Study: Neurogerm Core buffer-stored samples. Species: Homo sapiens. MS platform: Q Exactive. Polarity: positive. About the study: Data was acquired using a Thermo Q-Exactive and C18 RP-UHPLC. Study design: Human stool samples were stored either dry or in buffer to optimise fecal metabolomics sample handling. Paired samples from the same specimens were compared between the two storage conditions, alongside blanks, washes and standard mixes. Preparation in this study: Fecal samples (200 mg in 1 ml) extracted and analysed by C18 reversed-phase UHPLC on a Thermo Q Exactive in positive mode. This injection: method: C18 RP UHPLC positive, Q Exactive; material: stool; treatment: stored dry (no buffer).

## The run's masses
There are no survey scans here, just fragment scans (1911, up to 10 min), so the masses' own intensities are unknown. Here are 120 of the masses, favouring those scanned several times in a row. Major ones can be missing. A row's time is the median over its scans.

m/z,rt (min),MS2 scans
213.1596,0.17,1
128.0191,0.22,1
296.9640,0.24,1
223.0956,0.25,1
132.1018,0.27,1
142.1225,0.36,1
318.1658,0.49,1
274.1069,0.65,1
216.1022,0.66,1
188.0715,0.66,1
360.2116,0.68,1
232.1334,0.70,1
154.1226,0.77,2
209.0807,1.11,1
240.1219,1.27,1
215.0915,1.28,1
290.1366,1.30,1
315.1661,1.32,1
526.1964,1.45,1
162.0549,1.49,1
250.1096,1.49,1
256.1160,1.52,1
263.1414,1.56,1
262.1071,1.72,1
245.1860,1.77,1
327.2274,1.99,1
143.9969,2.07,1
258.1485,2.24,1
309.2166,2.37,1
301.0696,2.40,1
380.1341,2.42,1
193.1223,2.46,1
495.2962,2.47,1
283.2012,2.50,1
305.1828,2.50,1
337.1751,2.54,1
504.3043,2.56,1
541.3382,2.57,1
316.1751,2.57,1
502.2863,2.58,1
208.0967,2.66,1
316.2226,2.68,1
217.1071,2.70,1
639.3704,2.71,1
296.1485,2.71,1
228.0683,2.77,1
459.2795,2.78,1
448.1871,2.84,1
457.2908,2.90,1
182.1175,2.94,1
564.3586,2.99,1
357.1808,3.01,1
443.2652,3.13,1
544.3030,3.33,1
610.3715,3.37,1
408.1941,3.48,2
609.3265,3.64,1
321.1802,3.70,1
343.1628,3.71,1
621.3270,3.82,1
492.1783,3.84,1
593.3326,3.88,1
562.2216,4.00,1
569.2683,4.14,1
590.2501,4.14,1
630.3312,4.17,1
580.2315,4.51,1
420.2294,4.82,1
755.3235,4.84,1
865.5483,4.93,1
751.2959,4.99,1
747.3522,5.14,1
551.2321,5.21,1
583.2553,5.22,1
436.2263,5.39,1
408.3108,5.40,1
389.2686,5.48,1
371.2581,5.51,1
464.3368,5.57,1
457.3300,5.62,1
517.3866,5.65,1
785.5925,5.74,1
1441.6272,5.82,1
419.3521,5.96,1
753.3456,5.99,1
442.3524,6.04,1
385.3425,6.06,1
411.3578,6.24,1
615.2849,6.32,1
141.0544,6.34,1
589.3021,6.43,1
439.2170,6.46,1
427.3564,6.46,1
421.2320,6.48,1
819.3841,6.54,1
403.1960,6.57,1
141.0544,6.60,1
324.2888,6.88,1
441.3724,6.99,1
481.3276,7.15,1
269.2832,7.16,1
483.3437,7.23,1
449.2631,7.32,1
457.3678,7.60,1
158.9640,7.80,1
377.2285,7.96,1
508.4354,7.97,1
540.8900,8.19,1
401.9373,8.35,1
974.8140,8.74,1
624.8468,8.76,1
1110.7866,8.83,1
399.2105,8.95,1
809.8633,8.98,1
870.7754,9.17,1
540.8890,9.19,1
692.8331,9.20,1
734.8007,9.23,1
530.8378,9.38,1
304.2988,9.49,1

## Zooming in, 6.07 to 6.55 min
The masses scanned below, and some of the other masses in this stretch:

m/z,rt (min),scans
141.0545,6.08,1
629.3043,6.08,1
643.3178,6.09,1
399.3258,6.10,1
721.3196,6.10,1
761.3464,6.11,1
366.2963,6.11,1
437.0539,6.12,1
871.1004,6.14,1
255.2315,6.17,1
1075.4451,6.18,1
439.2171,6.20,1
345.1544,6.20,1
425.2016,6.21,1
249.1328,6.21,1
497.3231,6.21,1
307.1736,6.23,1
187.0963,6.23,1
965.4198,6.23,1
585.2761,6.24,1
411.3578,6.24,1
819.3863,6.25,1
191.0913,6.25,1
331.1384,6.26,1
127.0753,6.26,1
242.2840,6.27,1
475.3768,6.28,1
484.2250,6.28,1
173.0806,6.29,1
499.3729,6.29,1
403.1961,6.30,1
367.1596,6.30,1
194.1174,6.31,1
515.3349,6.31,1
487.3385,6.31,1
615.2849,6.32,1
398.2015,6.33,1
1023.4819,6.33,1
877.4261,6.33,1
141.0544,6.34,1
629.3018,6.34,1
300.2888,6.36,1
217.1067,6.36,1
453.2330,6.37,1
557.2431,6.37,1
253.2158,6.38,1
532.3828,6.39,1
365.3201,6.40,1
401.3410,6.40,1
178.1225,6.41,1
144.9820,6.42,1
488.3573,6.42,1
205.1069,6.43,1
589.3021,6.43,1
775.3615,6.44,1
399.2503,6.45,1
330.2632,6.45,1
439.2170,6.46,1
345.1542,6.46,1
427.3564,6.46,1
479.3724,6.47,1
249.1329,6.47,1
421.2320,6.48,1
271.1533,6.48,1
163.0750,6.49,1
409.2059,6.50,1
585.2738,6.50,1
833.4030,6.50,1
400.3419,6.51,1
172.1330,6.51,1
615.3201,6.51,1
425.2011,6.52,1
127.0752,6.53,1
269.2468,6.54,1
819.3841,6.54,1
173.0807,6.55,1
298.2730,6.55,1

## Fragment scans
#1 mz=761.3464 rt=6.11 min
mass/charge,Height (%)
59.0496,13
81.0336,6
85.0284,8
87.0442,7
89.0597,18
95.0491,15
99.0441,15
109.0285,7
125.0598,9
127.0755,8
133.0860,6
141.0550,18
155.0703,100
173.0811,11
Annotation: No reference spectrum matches. Formula: undetermined. Small ions: 155.0703 C8H11O3+, 141.0550 C7H9O3+, 133.0860 C6H13O3+, 127.0755 C7H11O2+, 125.0598 C7H9O2+, 109.0285 C6H5O2+, 99.0441 C5H7O2+, 95.0491 C6H7O+, 89.0597 C4H9O2+, 87.0442 C4H7O2+, 85.0284 C4H5O2+, 81.0336 C5H5O+, 59.0496 C3H7O+.

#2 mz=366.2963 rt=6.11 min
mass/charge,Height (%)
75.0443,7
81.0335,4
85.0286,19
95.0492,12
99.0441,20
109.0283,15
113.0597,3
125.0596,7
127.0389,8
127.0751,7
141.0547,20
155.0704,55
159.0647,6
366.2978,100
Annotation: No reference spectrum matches. Formula: undetermined. Small ions: 155.0704 C8H11O3+, 141.0547 C7H9O3+, 127.0389 C6H7O3+, 125.0596 C7H9O2+, 113.0597 C6H9O2+, 109.0283 C6H5O2+, 99.0441 C5H7O2+, 95.0492 C6H7O+, 85.0286 C4H5O2+, 81.0335 C5H5O+, 75.0443 C3H7O2+.

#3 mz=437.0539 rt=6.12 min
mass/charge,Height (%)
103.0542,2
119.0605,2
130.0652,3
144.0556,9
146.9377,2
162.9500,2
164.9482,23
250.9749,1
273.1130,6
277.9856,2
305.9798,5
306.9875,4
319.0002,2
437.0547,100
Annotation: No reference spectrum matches. Formula candidates: C12H17N6O8S2+, score 0.12. Small ions: 144.0556 C8H6N3+, 130.0652 C9H8N+, 119.0605 C7H7N2+, 103.0542 C8H7+.

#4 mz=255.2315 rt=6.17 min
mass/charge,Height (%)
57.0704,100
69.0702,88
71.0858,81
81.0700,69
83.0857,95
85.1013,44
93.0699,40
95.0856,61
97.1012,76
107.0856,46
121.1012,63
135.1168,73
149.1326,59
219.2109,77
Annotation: The ion is C16H31O2+. Class: Fatty Acyls.
Assigned peaks: 57.0704 = C4H9+ (loss of C12H22O2) | 69.0702 = C5H9+ (loss of C11H22O2) | 71.0858 = C5H11+ (loss of C11H20O2) | 81.0700 = C6H9+ (loss of C10H22O2) | 83.0857 = C6H11+ (loss of C10H20O2) | 85.1013 = C6H13+ (loss of C10H18O2) | 93.0699 = C7H9+ | 95.0856 = C7H11+ (loss of C9H20O2) | 97.1012 = C7H13+ (loss of C9H18O2) | 107.0856 = C8H11+ | 121.1012 = C9H13+ | 135.1168 = C10H15+ | 219.2109 = C16H27+ (loss of 2 H2O)

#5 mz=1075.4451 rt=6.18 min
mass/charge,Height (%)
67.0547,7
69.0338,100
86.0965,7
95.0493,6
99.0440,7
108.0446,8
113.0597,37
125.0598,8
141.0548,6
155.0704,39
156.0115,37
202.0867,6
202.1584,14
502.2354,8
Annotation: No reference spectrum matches. Formula: undetermined. Small ions: 155.0704 C8H11O3+, 141.0548 C7H9O3+, 125.0598 C7H9O2+, 113.0597 C6H9O2+, 108.0446 C6H6NO+, 99.0440 C5H7O2+, 95.0493 C6H7O+, 86.0965 C5H12N+, 69.0338 C4H5O+, 67.0547 C5H7+.

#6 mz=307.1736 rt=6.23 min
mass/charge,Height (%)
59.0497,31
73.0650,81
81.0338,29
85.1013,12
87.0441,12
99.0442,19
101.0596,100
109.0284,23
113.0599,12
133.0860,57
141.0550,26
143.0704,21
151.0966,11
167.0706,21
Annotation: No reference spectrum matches. Formula candidates: C14H27O7+, score 0.46. Small ions: 143.0704 C7H11O3+, 133.0860 C6H13O3+, 113.0599 C6H9O2+, 109.0284 C6H5O2+, 101.0596 C5H9O2+, 99.0442 C5H7O2+, 87.0441 C4H7O2+, 85.1013 C6H13+, 81.0338 C5H5O+, 73.0650 C4H9O+, 59.0497 C3H7O+.

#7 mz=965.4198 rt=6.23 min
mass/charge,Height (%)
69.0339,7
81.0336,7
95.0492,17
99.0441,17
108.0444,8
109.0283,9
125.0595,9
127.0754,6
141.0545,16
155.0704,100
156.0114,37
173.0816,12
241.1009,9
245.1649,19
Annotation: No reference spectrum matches. Formula: undetermined. Small ions: 155.0704 C8H11O3+, 127.0754 C7H11O2+, 109.0283 C6H5O2+, 108.0444 C6H6NO+, 99.0441 C5H7O2+, 95.0492 C6H7O+, 81.0336 C5H5O+, 69.0339 C4H5O+.

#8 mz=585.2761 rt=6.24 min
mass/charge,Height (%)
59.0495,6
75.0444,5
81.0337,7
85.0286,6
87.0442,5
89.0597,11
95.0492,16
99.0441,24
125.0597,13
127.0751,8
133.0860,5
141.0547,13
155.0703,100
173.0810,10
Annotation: Ion formula probably C25H45O15+.
Assigned peaks: 59.0495 = C3H7O+ | 75.0444 = C3H7O2+ | 81.0337 = C5H5O+ | 85.0286 = C4H5O2+ | 87.0442 = C4H7O2+ | 89.0597 = C4H9O2+ | 95.0492 = C6H7O+ | 99.0441 = C5H7O2+ | 125.0597 = C7H9O2+ | 127.0751 = C7H11O2+ | 133.0860 = C6H13O3+ | 141.0547 = C7H9O3+ | 155.0703 = C8H11O3+ | 173.0810 = C8H13O4+

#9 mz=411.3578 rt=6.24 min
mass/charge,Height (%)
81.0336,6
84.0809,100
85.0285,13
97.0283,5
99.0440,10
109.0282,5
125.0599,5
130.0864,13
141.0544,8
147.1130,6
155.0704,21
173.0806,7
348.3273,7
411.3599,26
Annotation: A weak lead: FA 18:1 amide of lysine, C24H46N2O3, [M+H]+.
Assigned peaks: 81.0336 = C5H5O+ | 84.0809 = C5H10N+ | 85.0285 = C4H5O2+ | 97.0283 = C5H5O2+ | 99.0440 = C5H7O2+ | 109.0282 = C6H5O2+ | 125.0599 = C7H9O2+ | 130.0864 = C6H12NO2+ | 141.0544 = C7H9O3+ | 147.1130 = C6H15N2O2+ | 155.0704 = C8H11O3+ | 348.3273 = C23H42NO+ (loss of CH5NO2) | 411.3599 = C24H47N2O3+ (precursor)

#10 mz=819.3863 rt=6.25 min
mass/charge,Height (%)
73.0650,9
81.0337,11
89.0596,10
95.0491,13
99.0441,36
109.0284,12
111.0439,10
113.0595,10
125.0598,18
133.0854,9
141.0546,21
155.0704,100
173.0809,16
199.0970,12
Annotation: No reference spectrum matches. Formula: undetermined. Small ions: 155.0704 C8H11O3+, 141.0546 C7H9O3+, 125.0598 C7H9O2+, 109.0284 C6H5O2+, 99.0441 C5H7O2+, 95.0491 C6H7O+, 89.0596 C4H9O2+, 81.0337 C5H5O+, 73.0650 C4H9O+.

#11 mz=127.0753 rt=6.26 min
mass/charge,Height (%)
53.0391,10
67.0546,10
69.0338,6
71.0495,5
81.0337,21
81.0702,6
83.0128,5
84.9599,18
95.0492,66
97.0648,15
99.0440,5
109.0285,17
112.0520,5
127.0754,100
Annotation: C7H11O2+; most likely C7H10O2 as [M+H]+. No structure assigned.
Assigned peaks: 53.0391 = C4H5+ (loss of C3H6O2) | 67.0546 = C5H7+ (loss of C2H4O2) | 69.0338 = C4H5O+ (loss of C3H6O) | 71.0495 = C4H7O+ (loss of C3H4O) | 81.0337 = C5H5O+ (loss of C2H6O) | 81.0702 = C6H9+ (loss of CH2O2) | 83.0128 = C4H3O2+ (loss of C3H8) | 95.0492 = C6H7O+ (loss of CH4O) | 97.0648 = C6H9O+ (loss of CH2O) | 99.0440 = C5H7O2+ (loss of C2H4) | 127.0754 = C7H11O2+ (precursor)

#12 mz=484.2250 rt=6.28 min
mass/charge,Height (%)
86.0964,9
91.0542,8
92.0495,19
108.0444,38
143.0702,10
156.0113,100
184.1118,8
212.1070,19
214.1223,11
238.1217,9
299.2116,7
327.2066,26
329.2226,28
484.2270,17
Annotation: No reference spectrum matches. Formula candidates: C26H34N3O4S+, score 0.18. Small ions: 143.0702 C7H11O3+, 108.0444 C6H6NO+, 92.0495 C6H6N+, 91.0542 C7H7+, 86.0964 C5H12N+.

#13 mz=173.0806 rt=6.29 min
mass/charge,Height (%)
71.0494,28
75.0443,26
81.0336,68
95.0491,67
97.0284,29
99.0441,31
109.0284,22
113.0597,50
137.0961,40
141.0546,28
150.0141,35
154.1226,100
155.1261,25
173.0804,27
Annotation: The ion is C8H13O4+.
Assigned peaks: 71.0494 = C4H7O+ (loss of C4H6O3) | 75.0443 = C3H7O2+ (loss of C5H6O2) | 81.0336 = C5H5O+ (loss of C3H8O3) | 95.0491 = C6H7O+ (loss of C2H6O3) | 97.0284 = C5H5O2+ (loss of C3H8O2) | 99.0441 = C5H7O2+ (loss of C3H6O2) | 109.0284 = C6H5O2+ | 113.0597 = C6H9O2+ (loss of C2H4O2) | 141.0546 = C7H9O3+ (loss of CH4O) | 173.0804 = C8H13O4+ (precursor)

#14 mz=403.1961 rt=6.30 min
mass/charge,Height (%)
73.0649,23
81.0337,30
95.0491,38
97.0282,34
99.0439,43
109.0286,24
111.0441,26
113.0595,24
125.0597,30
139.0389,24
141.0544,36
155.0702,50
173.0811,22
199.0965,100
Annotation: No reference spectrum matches. Formula candidates: C19H31O9+, score 0.87. Top candidate: [M+H]+ of C19H30O9. If C19H31O9+: peaks explained: 199.0965 C10H15O4+, 173.0811 C8H13O4+, 155.0702 C8H11O3+, 141.0544 C7H9O3+, 139.0389 C7H7O3+, 125.0597 C7H9O2+, 113.0595 C6H9O2+, 111.0441 C6H7O2+, 109.0286 C6H5O2+, 99.0439 C5H7O2+, 97.0282 C5H5O2+, 95.0491 C6H7O+, 81.0337 C5H5O+, 73.0649 C4H9O+.

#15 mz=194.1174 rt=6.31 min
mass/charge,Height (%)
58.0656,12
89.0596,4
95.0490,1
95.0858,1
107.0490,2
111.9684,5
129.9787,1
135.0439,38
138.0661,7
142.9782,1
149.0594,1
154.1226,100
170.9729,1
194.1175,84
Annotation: The ion is C11H16NO2+.
Assigned peaks: 58.0656 = C3H8N+ (loss of C8H8O2) | 135.0439 = C8H7O2+ (loss of C3H9N) | 194.1175 = C11H16NO2+ (precursor)

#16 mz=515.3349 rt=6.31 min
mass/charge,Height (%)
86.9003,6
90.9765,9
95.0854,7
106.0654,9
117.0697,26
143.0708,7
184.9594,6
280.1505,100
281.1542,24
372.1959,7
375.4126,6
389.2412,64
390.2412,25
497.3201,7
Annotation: The ion is C29H48NaO6+. A better scan would help confirm this. Some main peaks are unassigned, so the spectrum may be mixed.

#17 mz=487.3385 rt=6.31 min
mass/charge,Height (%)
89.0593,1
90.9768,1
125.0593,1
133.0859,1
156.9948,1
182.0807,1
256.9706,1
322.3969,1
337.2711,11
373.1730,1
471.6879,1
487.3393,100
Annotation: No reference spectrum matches. Formula: undetermined. Small ions: 133.0859 C6H13O3+, 89.0593 C4H9O2+.

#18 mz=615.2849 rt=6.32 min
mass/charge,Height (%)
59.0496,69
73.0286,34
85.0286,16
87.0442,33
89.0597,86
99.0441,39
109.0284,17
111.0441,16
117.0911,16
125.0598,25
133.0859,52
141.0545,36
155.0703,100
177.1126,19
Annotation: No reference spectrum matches. Formula candidates: C26H47O16+, score 0.86. Top candidate: [M+H]+ of C26H46O16. If C26H47O16+: fragment formulas: 177.1126 C8H17O4+, 155.0703 C8H11O3+, 141.0545 C7H9O3+, 133.0859 C6H13O3+, 125.0598 C7H9O2+, 117.0911 C6H13O2+, 111.0441 C6H7O2+, 109.0284 C6H5O2+, 99.0441 C5H7O2+, 89.0597 C4H9O2+, 87.0442 C4H7O2+, 85.0286 C4H5O2+, 73.0286 C3H5O2+, 59.0496 C3H7O+.

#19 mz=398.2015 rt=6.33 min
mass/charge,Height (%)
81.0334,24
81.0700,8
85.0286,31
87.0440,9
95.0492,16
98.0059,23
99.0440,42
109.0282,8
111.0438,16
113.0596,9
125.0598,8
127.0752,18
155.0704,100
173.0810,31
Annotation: C16H32NO10+; most likely C16H28O10 as [M+NH4]+. No structure assigned.
Assigned peaks: 81.0334 = C5H5O+ | 81.0700 = C6H9+ | 85.0286 = C4H5O2+ | 87.0440 = C4H7O2+ | 95.0492 = C6H7O+ | 99.0440 = C5H7O2+ | 109.0282 = C6H5O2+ | 111.0438 = C6H7O2+ | 113.0596 = C6H9O2+ | 125.0598 = C7H9O2+ | 127.0752 = C7H11O2+ | 155.0704 = C8H11O3+ | 173.0810 = C8H13O4+

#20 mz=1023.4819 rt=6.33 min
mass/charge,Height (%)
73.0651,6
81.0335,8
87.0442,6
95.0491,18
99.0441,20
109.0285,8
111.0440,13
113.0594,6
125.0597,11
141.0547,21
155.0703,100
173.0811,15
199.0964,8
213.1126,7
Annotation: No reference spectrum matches. Formula: undetermined. Small ions: 155.0703 C8H11O3+, 141.0547 C7H9O3+, 125.0597 C7H9O2+, 111.0440 C6H7O2+, 109.0285 C6H5O2+, 99.0441 C5H7O2+, 95.0491 C6H7O+, 87.0442 C4H7O2+, 81.0335 C5H5O+, 73.0651 C4H9O+.

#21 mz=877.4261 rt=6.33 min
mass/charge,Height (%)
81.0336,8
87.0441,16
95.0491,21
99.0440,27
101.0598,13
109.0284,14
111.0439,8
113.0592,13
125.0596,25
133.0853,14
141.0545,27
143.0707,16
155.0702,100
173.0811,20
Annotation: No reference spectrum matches. Formula: undetermined. Small ions: 155.0702 C8H11O3+, 143.0707 C7H11O3+, 141.0545 C7H9O3+, 111.0439 C6H7O2+, 109.0284 C6H5O2+, 101.0598 C5H9O2+, 99.0440 C5H7O2+, 95.0491 C6H7O+, 87.0441 C4H7O2+, 81.0336 C5H5O+.

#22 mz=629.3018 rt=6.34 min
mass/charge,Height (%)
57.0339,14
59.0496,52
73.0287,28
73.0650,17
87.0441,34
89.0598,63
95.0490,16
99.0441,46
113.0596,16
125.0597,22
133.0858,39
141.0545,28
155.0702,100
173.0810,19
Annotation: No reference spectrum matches. Formula candidates: C27H49O16+, score 0.74. Top candidate: [M+H]+ of C27H48O16. If C27H49O16+: fragment formulas: 173.0810 C8H13O4+, 155.0702 C8H11O3+, 141.0545 C7H9O3+, 133.0858 C6H13O3+, 125.0597 C7H9O2+, 113.0596 C6H9O2+, 99.0441 C5H7O2+, 95.0490 C6H7O+, 89.0598 C4H9O2+, 87.0441 C4H7O2+, 73.0650 C4H9O+, 73.0287 C3H5O2+, 59.0496 C3H7O+, 57.0339 C3H5O+.

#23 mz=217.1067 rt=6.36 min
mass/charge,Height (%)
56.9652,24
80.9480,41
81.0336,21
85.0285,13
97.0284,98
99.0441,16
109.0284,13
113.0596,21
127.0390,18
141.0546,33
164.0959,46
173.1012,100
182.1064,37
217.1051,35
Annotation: The ion is C10H17O5+. Another ion of the same compound would help confirm this.
Assigned peaks: 81.0336 = C5H5O+ (loss of C5H12O4) | 85.0285 = C4H5O2+ (loss of C6H12O3) | 97.0284 = C5H5O2+ (loss of C5H12O3) | 99.0441 = C5H7O2+ (loss of C5H10O3) | 109.0284 = C6H5O2+ | 113.0596 = C6H9O2+ (loss of C4H8O3) | 127.0390 = C6H7O3+ (loss of C4H10O2) | 141.0546 = C7H9O3+ (loss of C3H8O2) | 217.1051 = C10H17O5+ (precursor)

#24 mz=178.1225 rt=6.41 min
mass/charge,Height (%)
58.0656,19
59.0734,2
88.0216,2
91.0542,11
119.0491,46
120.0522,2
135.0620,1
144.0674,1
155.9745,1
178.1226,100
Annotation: The ion is C11H16NO+. Class: Benzene and substituted derivatives.
Assigned peaks: 58.0656 = C3H8N+ (loss of C8H8O) | 91.0542 = C7H7+ (loss of C4H9NO) | 119.0491 = C8H7O+ (loss of C3H9N) | 178.1226 = C11H16NO+ (precursor)
Candidates for C11H16NO [M]+, with the chance of each: (3-formylphenyl)methyl-trimethylazanium, C[N+](C)(C)Cc1cccc(C=O)c1: 0.34 | (2-formylphenyl)methyl-trimethylazanium, C[N+](C)(C)Cc1ccccc1C=O: 0.27 | trimethyl(phenacyl)azanium, C[N+](C)(C)CC(=O)c1ccccc1: 0.16 | (4-formylphenyl)methyl-trimethylazanium, C[N+](C)(C)Cc1ccc(C=O)cc1: 0.04 | other: 0.19

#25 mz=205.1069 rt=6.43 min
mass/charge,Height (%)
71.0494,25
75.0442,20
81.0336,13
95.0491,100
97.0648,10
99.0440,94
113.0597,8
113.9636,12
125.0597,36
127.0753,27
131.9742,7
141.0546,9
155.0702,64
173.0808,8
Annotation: The ion is C9H17O5+.
Assigned peaks: 71.0494 = C4H7O+ (loss of C5H10O4) | 75.0442 = C3H7O2+ (loss of C6H10O3) | 81.0336 = C5H5O+ | 95.0491 = C6H7O+ | 97.0648 = C6H9O+ (loss of C3H8O4) | 99.0440 = C5H7O2+ (loss of C4H10O3) | 113.0597 = C6H9O2+ (loss of C3H8O3) | 125.0597 = C7H9O2+ | 127.0753 = C7H11O2+ (loss of C2H6O3) | 141.0546 = C7H9O3+ | 155.0702 = C8H11O3+ | 173.0808 = C8H13O4+ (loss of CH4O)

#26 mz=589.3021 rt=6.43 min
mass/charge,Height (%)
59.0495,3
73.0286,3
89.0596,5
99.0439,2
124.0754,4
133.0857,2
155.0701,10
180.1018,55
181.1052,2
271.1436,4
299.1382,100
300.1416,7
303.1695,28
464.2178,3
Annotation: Tentatively C=CC1=C(C)C(Cc2[nH]c(Cc3[nH]c(C=C4NC(=O)C(C)=C4CC)c(C)c3CCC(=O)O)c(CCC(=O)O)c2C)NC1=O or a related isomer (C33H40N4O6, [M+H]+). Class: Tetrapyrroles and derivatives.
Assigned peaks: 124.0754 = C7H10NO+ | 155.0701 = C8H11O3+ | 180.1018 = C10H14NO2+ | 271.1436 = C16H19N2O2+ | 299.1382 = C17H19N2O3+ | 303.1695 = C17H23N2O3+

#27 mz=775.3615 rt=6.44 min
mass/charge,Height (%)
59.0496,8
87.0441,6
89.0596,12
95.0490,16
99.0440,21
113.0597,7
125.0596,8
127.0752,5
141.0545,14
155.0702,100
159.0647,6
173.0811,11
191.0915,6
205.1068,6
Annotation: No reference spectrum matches. Formula: undetermined. Small ions: 155.0702 C8H11O3+, 141.0545 C7H9O3+, 125.0596 C7H9O2+, 113.0597 C6H9O2+, 99.0440 C5H7O2+, 95.0490 C6H7O+, 89.0596 C4H9O2+, 87.0441 C4H7O2+, 59.0496 C3H7O+.

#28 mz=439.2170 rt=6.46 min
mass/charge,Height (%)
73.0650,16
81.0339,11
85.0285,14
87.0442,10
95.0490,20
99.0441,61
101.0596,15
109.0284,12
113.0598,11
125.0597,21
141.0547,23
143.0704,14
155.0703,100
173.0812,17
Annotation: Ion formula probably C19H35O11+.
Assigned peaks: 73.0650 = C4H9O+ | 81.0339 = C5H5O+ | 85.0285 = C4H5O2+ | 87.0442 = C4H7O2+ | 95.0490 = C6H7O+ | 99.0441 = C5H7O2+ | 101.0596 = C5H9O2+ | 109.0284 = C6H5O2+ | 113.0598 = C6H9O2+ | 125.0597 = C7H9O2+ | 141.0547 = C7H9O3+ | 143.0704 = C7H11O3+ | 155.0703 = C8H11O3+ | 173.0812 = C8H13O4+

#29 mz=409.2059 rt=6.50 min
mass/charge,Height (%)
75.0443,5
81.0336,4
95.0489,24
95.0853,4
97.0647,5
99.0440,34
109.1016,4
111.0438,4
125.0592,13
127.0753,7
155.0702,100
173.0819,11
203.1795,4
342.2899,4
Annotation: Ion formula probably C18H33O10+.
Assigned peaks: 75.0443 = C3H7O2+ | 81.0336 = C5H5O+ | 95.0489 = C6H7O+ | 97.0647 = C6H9O+ | 99.0440 = C5H7O2+ | 109.1016 = C8H13+ | 125.0592 = C7H9O2+ | 127.0753 = C7H11O2+ | 155.0702 = C8H11O3+ | 203.1795 = C15H23+
Candidates, with the chance of each: 4,5-dimethoxy-2-(methoxymethyl)-3,4-dihydro-2H-pyran-3-ol, COCC1OC=C(OC)C(OC)C1O as [2M+H]+: 0.06 | COCC1OC(OC2C3COC(O3)C(OC)C2OC)C(OC)C(OC)C1OC as [M+H]+: 0.04 | other: 0.90

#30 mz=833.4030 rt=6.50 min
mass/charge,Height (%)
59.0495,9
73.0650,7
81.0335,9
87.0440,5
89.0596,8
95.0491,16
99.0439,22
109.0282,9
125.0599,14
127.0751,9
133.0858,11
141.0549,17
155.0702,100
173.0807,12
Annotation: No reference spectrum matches. Formula: undetermined. Small ions: 155.0702 C8H11O3+, 141.0549 C7H9O3+, 133.0858 C6H13O3+, 125.0599 C7H9O2+, 99.0439 C5H7O2+, 95.0491 C6H7O+, 89.0596 C4H9O2+, 81.0335 C5H5O+, 73.0650 C4H9O+, 59.0495 C3H7O+.

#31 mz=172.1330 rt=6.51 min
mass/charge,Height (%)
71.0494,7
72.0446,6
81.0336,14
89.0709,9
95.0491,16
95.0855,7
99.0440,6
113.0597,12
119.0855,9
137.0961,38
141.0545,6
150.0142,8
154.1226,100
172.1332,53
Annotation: [M+H]+ of C9H17NO2. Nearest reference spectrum gabapentin, NCC1(CC(=O)O)CCCCC1; the fit is partial, so an isomer is as likely. Class: Organic acids and derivatives / Carboxylic acids and derivatives.
Assigned peaks: 95.0855 = C7H11+ (loss of C2H7NO2) | 119.0855 = C9H11+ (loss of 2 H2O + NH3) | 137.0961 = C9H13O+ (loss of H2O + NH3) | 154.1226 = C9H16NO+ (loss of H2O) | 172.1332 = C9H18NO2+ (precursor)

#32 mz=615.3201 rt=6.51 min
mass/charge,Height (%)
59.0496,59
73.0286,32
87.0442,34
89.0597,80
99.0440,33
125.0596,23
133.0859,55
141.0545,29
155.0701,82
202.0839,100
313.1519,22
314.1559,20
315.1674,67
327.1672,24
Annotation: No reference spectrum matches. Formula: undetermined. Small ions: 141.0545 C7H9O3+, 133.0859 C6H13O3+, 125.0596 C7H9O2+, 99.0440 C5H7O2+, 89.0597 C4H9O2+, 87.0442 C4H7O2+, 73.0286 C3H5O2+, 59.0496 C3H7O+.

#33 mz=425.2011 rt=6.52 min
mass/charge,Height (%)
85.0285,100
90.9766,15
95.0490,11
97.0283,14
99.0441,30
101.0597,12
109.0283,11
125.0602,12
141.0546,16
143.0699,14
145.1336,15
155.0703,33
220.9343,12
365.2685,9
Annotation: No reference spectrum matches. Formula: undetermined. Small ions: 155.0703 C8H11O3+, 145.1336 C7H17N2O+, 141.0546 C7H9O3+, 125.0602 C7H9O2+, 109.0283 C6H5O2+, 101.0597 C5H9O2+, 99.0441 C5H7O2+, 97.0283 C5H5O2+, 95.0490 C6H7O+, 85.0285 C4H5O2+.

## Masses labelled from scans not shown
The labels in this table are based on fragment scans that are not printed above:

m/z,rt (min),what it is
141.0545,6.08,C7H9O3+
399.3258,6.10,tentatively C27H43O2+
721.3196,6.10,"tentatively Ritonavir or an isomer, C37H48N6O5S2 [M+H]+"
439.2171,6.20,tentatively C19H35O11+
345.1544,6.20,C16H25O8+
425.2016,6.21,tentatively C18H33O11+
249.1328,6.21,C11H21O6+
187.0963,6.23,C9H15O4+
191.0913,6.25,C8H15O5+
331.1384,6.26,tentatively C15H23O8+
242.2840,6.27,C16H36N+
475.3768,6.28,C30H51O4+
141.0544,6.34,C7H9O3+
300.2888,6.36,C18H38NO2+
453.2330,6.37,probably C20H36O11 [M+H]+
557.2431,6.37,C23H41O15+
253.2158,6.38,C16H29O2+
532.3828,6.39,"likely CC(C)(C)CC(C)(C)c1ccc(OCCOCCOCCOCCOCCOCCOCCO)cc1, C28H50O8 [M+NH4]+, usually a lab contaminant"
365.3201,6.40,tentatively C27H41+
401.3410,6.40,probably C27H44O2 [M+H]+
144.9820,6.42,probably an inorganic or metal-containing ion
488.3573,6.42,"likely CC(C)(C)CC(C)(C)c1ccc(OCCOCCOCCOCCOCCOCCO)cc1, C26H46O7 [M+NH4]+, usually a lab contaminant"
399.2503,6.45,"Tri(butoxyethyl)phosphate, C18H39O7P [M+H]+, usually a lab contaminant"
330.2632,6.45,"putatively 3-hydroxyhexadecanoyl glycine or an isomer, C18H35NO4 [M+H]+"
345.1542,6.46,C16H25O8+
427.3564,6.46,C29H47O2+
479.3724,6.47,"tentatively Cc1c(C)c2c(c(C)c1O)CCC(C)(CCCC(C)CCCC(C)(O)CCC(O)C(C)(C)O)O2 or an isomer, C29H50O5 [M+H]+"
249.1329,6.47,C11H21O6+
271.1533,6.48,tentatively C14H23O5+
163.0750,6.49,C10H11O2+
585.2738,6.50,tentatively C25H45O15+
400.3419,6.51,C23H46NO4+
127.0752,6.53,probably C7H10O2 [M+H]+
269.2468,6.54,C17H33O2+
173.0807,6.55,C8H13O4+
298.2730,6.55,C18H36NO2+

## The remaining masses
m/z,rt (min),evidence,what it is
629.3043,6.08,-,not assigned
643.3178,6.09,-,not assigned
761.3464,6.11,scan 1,not assigned
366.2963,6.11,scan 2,not assigned
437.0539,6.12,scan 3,not assigned
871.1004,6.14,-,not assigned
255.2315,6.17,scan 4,C16H31O2+
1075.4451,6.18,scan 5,not assigned
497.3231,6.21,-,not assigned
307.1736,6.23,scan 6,not assigned
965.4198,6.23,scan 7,not assigned
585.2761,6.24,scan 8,tentatively C25H45O15+
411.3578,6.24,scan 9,"tentatively FA 18:1 amide of lysine, C24H46N2O3 [M+H]+"
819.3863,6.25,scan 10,not assigned
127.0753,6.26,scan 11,probably C7H10O2 [M+H]+
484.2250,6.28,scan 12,not assigned
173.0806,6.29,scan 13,C8H13O4+
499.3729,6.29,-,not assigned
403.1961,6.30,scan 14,not assigned
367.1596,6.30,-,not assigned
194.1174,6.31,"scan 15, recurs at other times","C11H16NO2+ (perhaps background, or a peak's tail)"
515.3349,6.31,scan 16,probably C29H48NaO6+ (the spectrum may be mixed)
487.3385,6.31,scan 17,not assigned
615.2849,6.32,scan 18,not assigned
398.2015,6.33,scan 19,probably C16H28O10 [M+NH4]+
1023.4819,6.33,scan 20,not assigned
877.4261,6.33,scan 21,not assigned
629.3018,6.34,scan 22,not assigned
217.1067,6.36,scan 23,probably C10H17O5+
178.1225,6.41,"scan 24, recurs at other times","C11H16NO+ (perhaps background, or a peak's tail)"
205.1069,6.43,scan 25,C9H17O5+
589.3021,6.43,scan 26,"tentatively C=CC1=C(C)C(Cc2[nH]c(Cc3[nH]c(C=C4NC(=O)C(C)=C4CC)c(C)c3CCC(=O)O)c(CCC(=O)O)c2C)NC1=O or an isomer, C33H40N4O6 [M+H]+"
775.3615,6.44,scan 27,not assigned
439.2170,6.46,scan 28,tentatively C19H35O11+
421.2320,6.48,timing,"probably [M+Na]+ of the molecule that gives 399.2503 (Tri(butoxyethyl)phosphate), usually a lab contaminant"
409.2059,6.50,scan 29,tentatively C18H33O10+
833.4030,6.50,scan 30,not assigned
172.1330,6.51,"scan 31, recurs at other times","tentatively gabapentin or an isomer, C9H17NO2 [M+H]+ (perhaps background, or a peak's tail)"
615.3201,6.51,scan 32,not assigned
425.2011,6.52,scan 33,not assigned
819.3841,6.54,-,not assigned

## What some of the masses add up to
- At 6.45 min, 2 masses probably come from one molecule, Tri(butoxyethyl)phosphate (C18H39O7P), usually a lab contaminant: 399.2503 [M+H]+ and 421.2320 [M+Na]+.